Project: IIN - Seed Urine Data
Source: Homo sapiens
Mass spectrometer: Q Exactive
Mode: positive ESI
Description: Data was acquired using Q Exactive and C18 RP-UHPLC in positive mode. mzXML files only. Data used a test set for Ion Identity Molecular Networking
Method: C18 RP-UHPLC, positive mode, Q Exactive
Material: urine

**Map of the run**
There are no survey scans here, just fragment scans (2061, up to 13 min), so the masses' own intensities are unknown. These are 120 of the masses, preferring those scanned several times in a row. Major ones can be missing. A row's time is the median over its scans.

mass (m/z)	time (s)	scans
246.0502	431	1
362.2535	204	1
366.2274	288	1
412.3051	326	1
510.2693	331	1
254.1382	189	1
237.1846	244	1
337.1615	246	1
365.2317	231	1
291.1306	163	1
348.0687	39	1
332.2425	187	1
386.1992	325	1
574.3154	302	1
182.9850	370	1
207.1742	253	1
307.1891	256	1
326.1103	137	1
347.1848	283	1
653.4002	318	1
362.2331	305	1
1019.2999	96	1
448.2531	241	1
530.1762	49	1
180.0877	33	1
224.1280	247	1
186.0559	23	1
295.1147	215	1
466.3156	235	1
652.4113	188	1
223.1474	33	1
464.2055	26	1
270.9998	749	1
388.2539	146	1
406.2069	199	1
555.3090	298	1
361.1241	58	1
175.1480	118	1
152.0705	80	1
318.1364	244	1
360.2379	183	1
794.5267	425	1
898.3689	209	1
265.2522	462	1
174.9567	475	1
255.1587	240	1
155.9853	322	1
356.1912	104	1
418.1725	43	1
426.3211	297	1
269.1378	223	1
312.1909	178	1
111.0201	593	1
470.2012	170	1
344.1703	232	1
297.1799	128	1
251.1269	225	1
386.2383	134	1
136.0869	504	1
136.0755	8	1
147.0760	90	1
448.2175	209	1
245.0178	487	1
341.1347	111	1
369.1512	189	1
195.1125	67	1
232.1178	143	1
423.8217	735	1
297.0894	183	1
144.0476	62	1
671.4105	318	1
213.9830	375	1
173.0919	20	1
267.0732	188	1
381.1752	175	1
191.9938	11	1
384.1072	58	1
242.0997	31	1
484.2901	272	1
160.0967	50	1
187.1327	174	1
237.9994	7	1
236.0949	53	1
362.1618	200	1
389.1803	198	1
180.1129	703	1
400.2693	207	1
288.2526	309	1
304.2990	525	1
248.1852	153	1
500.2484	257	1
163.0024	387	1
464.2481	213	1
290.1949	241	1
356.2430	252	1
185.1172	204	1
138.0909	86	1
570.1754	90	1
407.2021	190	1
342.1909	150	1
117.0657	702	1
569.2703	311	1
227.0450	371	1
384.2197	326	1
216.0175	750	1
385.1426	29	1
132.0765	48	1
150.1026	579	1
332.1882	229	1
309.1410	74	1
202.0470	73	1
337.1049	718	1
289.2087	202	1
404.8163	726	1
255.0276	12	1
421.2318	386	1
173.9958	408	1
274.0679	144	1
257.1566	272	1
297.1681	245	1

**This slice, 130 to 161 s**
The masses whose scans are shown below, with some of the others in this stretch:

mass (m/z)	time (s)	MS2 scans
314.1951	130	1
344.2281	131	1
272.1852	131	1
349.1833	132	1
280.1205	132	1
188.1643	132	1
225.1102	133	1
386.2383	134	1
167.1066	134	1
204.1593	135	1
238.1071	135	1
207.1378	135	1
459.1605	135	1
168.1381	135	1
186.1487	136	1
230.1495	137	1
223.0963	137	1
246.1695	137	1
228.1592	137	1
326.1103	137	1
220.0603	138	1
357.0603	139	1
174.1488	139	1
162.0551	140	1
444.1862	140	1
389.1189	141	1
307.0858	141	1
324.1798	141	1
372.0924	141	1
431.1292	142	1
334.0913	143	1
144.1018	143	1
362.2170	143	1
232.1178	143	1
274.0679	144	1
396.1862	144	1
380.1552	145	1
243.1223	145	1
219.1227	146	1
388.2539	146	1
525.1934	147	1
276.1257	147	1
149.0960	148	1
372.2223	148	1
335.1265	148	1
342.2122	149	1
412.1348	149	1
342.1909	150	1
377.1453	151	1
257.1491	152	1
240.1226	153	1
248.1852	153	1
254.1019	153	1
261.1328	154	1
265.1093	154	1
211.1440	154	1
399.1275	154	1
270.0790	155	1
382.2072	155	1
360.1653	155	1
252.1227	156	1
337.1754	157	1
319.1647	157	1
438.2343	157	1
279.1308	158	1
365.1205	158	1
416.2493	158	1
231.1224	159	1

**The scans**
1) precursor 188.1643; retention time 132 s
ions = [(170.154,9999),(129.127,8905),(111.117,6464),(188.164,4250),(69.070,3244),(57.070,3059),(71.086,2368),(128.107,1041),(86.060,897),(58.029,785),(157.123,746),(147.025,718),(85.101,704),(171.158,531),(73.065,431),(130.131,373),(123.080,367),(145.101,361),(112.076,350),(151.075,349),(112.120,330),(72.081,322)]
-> C10H22NO2+; most likely C10H21NO2 as [M+H]+. No structure assigned.

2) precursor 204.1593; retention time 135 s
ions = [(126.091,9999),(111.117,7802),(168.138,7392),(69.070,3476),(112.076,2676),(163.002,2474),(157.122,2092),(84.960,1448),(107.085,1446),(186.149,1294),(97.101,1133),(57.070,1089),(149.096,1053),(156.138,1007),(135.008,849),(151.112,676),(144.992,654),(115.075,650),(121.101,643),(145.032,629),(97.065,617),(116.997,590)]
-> Ion formula C10H22NO3+; adduct and structure open.

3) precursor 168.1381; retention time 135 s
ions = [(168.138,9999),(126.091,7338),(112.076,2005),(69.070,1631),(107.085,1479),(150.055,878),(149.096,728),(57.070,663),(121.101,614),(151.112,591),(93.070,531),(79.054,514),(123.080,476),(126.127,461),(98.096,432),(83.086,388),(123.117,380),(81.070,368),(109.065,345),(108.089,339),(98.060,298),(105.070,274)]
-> Precursor loses C3H6 to 126.091, C4H8 to 112.076. C10H18NO+; most likely C10H17NO as [M+H]+. No structure assigned.

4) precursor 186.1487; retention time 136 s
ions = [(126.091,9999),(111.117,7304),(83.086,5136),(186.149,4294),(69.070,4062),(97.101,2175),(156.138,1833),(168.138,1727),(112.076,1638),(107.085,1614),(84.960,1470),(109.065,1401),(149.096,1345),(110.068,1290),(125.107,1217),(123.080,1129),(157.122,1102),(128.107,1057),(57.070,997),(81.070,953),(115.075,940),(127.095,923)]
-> Ion formula C10H20NO2+; adduct and structure open.

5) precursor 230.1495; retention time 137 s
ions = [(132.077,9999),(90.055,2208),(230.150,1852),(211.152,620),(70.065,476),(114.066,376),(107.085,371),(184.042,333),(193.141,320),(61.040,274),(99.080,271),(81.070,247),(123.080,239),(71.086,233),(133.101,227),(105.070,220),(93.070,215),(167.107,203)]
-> C10H20N3O3+; most likely C10H19N3O3 as [M+H]+. No structure assigned.

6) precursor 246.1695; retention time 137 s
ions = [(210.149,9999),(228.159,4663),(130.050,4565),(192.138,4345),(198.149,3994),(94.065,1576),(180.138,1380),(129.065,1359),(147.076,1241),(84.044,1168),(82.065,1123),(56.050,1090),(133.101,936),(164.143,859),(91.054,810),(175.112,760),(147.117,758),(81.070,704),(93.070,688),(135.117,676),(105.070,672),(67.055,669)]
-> Ion formula C12H24NO4+; adduct and structure open.

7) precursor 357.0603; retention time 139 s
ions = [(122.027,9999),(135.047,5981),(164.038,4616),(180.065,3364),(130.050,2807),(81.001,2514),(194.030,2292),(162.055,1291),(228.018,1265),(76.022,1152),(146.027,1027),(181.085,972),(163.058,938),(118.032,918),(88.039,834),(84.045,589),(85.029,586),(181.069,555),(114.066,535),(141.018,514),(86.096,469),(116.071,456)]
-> C11H21N2O5S3+; most likely C11H20N2O5S3 as [M+H]+. No structure assigned. Class: Carboxylic acids and derivatives.
Ranked candidates for C11H20N2O5S3 [M+H]+:
16% CC(=O)NC(CSC(=S)NCCCCS(C)(=O)=O)C(=O)O (in silico)
84% other

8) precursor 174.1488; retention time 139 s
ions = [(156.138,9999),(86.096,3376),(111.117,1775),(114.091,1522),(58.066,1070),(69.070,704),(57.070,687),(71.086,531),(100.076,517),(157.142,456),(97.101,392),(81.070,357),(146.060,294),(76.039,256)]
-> C9H20NO2+; most likely C9H19NO2 as [M+H]+. No structure assigned.

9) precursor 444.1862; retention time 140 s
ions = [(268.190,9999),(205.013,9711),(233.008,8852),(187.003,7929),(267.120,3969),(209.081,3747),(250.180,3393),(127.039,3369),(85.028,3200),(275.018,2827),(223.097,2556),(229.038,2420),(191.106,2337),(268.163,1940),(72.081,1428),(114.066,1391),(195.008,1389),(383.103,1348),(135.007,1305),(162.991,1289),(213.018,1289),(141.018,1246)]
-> By mass alone: 141.018 C6H5O4+, 127.039 C6H7O3+, 114.066 C4H8N3O+, 85.028 C4H5O2+, 72.081 C4H10N+. No confident formula. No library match.

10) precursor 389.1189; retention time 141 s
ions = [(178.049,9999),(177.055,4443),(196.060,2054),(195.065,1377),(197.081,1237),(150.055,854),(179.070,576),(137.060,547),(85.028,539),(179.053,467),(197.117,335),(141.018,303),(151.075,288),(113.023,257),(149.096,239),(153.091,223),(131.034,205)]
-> C15H21N2O10+; most likely C15H17NO10 as [M+NH4]+. No structure assigned. Class: Organooxygen compounds.
Ranked candidates for C15H17NO10 [M+NH4]+:
50% COc1ccc2c(c1)OC(OC1OC(C(=O)O)C(O)C(O)C1O)C(=O)N2
3% Cc1ccc2c(c1)OC(OC1OC(C(=O)O)C(O)C(O)C1O)C(=O)N2O (in silico)
47% other

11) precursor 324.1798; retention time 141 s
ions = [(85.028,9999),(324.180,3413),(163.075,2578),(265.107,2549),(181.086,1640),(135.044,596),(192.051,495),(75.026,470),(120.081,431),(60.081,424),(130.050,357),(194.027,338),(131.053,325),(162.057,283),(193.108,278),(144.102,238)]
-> Ion formula C17H26NO5+; adduct and structure open. Class: Fatty Acyls.

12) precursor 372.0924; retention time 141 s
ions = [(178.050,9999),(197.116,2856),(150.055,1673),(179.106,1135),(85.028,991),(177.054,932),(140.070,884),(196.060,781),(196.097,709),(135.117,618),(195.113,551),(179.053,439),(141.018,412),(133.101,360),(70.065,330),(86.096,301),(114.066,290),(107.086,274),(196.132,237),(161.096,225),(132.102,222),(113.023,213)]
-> Appears at about the same time as scan 10, and the two masses fit one molecule, C15H17NO10, as [M+NH4]+ there and [M+H]+ here. That would make the ion C15H18NO10+.

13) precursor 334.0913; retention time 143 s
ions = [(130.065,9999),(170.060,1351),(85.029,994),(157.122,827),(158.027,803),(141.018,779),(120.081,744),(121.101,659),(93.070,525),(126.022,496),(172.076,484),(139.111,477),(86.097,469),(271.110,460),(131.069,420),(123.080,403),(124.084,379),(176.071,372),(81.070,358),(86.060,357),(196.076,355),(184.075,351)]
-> Ion formula C16H16NO7+; adduct and structure open.

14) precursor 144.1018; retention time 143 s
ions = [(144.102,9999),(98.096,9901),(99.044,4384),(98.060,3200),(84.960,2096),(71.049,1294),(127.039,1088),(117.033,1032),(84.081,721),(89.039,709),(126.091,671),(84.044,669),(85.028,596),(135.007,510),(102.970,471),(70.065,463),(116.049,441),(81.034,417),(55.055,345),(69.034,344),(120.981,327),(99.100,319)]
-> Ion formula C7H14NO2+; adduct and structure open. May be an in-source fragment.

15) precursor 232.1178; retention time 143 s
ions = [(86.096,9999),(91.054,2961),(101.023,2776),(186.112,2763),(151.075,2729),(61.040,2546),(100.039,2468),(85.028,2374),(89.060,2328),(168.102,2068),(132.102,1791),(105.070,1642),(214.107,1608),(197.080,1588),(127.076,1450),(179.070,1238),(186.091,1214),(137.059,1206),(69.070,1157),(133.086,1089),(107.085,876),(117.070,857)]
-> Precursor loses H2O to 214.107, H2O + NH3 to 197.080, CH2O2 to 186.112, CH2O2 + H2O to 168.102. Tentatively 2-(3-carboxypropanoylamino)-3-methylpentanoic acid, CCC(C)C(NC(=O)CCC(=O)O)C(=O)O or a related isomer (C10H17NO5, [M+H]+).
Ranked candidates for C10H17NO5 [M+H]+:
13% 2-(3-carboxypropanoylamino)-3-methylpentanoic acid, CCC(C)C(NC(=O)CCC(=O)O)C(=O)O
87% other

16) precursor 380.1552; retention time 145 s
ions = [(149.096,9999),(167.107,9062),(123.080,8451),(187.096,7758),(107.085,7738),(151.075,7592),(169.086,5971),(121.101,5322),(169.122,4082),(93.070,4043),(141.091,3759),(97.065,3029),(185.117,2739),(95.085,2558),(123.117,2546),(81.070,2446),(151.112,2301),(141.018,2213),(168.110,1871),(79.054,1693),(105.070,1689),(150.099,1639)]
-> Ion formula C15H26NO10+; adduct and structure open.

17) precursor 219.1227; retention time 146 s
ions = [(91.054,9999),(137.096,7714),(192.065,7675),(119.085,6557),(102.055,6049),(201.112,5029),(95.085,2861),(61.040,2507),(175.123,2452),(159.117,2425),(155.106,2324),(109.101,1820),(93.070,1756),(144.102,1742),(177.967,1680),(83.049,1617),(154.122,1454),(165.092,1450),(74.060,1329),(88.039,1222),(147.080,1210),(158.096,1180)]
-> C10H19O5+; most likely C10H18O5 as [M+H]+. No structure assigned.

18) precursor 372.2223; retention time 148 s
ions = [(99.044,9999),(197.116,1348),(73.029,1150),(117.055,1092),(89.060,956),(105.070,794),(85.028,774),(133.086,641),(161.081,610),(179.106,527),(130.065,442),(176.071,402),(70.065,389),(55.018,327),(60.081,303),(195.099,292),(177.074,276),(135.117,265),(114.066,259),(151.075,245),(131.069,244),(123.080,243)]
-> C15H34NO9+; most likely C15H30O9 as [M+NH4]+. No structure assigned. Class: Carboxylic acids and derivatives.

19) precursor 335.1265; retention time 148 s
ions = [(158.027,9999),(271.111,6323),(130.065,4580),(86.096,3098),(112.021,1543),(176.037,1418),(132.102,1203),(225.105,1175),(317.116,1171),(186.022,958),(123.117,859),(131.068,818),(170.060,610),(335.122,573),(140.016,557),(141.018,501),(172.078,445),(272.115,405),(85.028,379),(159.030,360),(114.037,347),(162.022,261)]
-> C13H23N2O6S+; most likely C13H22N2O6S as [M+H]+. No structure assigned. Class: Carboxylic acids and derivatives.

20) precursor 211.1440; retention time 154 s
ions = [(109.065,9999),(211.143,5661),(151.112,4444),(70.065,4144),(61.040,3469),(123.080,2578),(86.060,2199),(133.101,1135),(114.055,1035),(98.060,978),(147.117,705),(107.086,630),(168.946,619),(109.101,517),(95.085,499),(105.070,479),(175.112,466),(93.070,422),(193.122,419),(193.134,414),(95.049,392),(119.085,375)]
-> Ion formula C11H19N2O2+; adduct and structure open.

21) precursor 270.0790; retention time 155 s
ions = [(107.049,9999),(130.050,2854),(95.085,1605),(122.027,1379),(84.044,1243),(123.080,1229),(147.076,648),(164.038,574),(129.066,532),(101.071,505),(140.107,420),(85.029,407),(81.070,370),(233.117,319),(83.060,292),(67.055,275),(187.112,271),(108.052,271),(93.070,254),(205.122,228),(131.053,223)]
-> C12H16NO4S+; most likely C12H15NO4S as [M+H]+. No structure assigned. Class: Carboxylic acids and derivatives.

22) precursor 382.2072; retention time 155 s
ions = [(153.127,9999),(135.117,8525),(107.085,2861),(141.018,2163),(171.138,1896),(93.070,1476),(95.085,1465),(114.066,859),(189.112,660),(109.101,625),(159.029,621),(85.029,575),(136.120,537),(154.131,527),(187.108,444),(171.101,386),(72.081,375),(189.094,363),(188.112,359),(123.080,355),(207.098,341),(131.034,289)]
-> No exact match. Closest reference: 2-(hydroxymethyl)-6-(6-hydroxy-6-methyl-3-propan-2-ylcyclohex-3-en-1-yl)oxyoxane-3,4,5-triol, CC(C)C1=CCC(C)(O)C(OC2OC(CO)C(O)C(O)C2O)C1 ([M+NH4]+ 350.2173), shifted by +31.9898 (+O2). Likely C16H28O9, observed as [M+NH4]+. The formula is firmer than the structure.

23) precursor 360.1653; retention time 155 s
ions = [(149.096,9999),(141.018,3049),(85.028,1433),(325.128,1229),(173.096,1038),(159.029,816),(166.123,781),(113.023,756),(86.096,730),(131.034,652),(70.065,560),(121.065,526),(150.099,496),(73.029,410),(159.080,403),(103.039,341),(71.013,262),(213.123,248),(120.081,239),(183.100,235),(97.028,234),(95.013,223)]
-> C16H26NO8+; most likely C16H22O8 as [M+NH4]+. No structure assigned. Class: Organooxygen compounds.

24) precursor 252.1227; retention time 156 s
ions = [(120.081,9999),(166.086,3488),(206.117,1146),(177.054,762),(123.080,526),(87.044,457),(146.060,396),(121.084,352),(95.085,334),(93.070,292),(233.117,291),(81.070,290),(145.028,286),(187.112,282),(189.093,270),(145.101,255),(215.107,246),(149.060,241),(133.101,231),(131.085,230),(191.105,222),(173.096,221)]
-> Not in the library, but it fragments like 3-hydroxypentanoyl phenylalanine (CCC(O)CC(=O)NC(Cc1ccccc1)C(=O)O) offset by -14.0157 = -CH2. That gives C13H17NO4 ([M+H]+). Suggests one CH2 fewer (demethylated form or lower homolog). The link is tentative.

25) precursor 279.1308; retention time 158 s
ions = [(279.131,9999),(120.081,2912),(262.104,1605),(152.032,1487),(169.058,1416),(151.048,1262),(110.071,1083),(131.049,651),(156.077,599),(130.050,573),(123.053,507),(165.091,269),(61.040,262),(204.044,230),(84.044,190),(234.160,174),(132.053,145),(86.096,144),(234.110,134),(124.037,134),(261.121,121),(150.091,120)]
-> C12H20N2NaO4+; most likely C12H20N2O4 as [M+Na]+. No structure assigned. Class: Carboxylic acids and derivatives.
Ranked candidates for C12H20N2O4 [M+Na]+:
12% 5-amino-2-(hept-2-enoylamino)-5-oxopentanoic acid, CCCCC=CC(=O)NC(CCC(N)=O)C(=O)O (in silico)
4% N(2)-[(2E)-3-methylhex-2-enoyl]-glutamine, CCCC(C)=CC(=O)NC(CCC(N)=O)C(=O)O
84% other

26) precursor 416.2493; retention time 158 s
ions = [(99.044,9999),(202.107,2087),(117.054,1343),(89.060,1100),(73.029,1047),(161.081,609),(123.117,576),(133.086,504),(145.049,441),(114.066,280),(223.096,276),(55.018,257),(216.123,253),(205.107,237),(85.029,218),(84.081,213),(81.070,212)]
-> Ion formula C17H38NO10+; adduct and structure open.

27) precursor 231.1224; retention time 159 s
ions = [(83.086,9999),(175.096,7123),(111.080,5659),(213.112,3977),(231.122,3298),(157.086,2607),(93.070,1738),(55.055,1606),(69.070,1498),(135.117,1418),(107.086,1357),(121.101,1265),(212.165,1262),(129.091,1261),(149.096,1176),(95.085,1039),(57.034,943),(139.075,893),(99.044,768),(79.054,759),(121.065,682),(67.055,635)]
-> C11H19O5+; most likely C11H18O5 as [M+H]+. No structure assigned.
Ranked candidates for C11H18O5 [M+H]+:
28% 8-(oxiran-2-ylmethoxy)-8-oxooctanoic acid, O=C(O)CCCCCCC(=O)OCC1CO1
72% other

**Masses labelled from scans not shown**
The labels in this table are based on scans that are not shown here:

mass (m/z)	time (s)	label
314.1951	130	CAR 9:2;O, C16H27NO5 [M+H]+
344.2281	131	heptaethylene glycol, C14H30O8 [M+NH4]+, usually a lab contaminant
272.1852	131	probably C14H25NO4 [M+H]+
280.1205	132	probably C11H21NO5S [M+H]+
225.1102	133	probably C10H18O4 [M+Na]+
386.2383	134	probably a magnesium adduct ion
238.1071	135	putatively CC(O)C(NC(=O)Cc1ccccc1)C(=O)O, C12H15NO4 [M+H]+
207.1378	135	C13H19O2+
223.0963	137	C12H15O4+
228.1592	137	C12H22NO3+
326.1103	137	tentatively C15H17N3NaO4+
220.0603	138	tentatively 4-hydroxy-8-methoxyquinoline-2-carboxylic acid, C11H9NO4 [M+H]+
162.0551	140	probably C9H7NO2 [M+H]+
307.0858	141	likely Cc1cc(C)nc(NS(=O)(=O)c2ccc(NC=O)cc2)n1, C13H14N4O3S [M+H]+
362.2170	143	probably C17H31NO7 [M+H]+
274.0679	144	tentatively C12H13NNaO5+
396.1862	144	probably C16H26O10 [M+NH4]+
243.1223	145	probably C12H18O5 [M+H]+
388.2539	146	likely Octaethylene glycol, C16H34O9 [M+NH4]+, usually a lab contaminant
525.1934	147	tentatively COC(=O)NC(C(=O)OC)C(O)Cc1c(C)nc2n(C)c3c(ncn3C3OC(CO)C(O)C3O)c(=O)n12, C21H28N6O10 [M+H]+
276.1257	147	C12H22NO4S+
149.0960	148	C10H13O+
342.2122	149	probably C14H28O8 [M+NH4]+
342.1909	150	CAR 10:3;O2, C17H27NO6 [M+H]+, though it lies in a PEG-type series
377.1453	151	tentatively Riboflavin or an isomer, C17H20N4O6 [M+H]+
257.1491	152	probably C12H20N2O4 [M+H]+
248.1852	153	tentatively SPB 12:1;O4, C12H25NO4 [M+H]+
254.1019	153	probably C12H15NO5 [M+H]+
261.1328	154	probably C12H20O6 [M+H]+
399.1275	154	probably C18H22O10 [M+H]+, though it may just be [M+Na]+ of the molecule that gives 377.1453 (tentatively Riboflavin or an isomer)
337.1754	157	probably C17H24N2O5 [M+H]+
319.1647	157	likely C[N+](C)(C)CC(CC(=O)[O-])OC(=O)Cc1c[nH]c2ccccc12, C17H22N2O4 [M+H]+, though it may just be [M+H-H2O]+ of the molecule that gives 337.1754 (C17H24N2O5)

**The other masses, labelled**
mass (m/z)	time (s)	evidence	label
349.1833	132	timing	probably [M+Na]+ of the molecule that gives 344.2281 (heptaethylene glycol), usually a lab contaminant
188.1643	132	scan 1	probably C10H21NO2 [M+H]+
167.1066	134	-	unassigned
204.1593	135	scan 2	C10H22NO3+
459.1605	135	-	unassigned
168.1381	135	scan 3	probably C10H17NO [M+H]+
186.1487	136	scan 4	C10H20NO2+
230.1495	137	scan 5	probably C10H19N3O3 [M+H]+
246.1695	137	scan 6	C12H24NO4+
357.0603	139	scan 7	probably C11H20N2O5S3 [M+H]+
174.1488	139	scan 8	probably C9H19NO2 [M+H]+
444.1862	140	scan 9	unassigned
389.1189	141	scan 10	probably C15H17NO10 [M+NH4]+
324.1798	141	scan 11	C17H26NO5+
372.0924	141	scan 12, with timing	probably [M+H]+ of the molecule that gives 389.1189 (C15H17NO10)
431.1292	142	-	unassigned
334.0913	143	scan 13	C16H16NO7+
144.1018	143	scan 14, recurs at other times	C7H14NO2+ (perhaps background, or a peak's tail)
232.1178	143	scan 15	tentatively 2-(3-carboxypropanoylamino)-3-methylpentanoic acid or an isomer, C10H17NO5 [M+H]+
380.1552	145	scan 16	C15H26NO10+
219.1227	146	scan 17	probably C10H18O5 [M+H]+
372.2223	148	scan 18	probably C15H30O9 [M+NH4]+
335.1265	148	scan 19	probably C13H22N2O6S [M+H]+
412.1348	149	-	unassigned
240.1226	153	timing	probably [M+H-NH3]+ of the molecule that gives 257.1491 (C12H20N2O4)
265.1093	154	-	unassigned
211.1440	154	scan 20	C11H19N2O2+
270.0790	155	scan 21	probably C12H15NO4S [M+H]+
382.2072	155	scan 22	probably C16H28O9 [M+NH4]+
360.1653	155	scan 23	probably C16H22O8 [M+NH4]+
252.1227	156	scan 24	probably C13H17NO4 [M+H]+
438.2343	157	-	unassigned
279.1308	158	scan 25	probably C12H20N2O4 [M+Na]+
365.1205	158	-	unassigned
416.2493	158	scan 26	C17H38NO10+
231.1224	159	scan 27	probably C11H18O5 [M+H]+

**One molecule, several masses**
- At 131 s, 2 masses probably come from one molecule, heptaethylene glycol (C14H30O8), usually a lab contaminant: 344.2281 [M+NH4]+ and 349.1833 [M+Na]+.
- At 141 s, 2 masses probably come from one molecule, C15H17NO10: 389.1189 [M+NH4]+ and 372.0924 [M+H]+.
- At 152 s, 2 masses probably come from one molecule, C12H20N2O4: 257.1491 [M+H]+ and 240.1226 [M+H-NH3]+.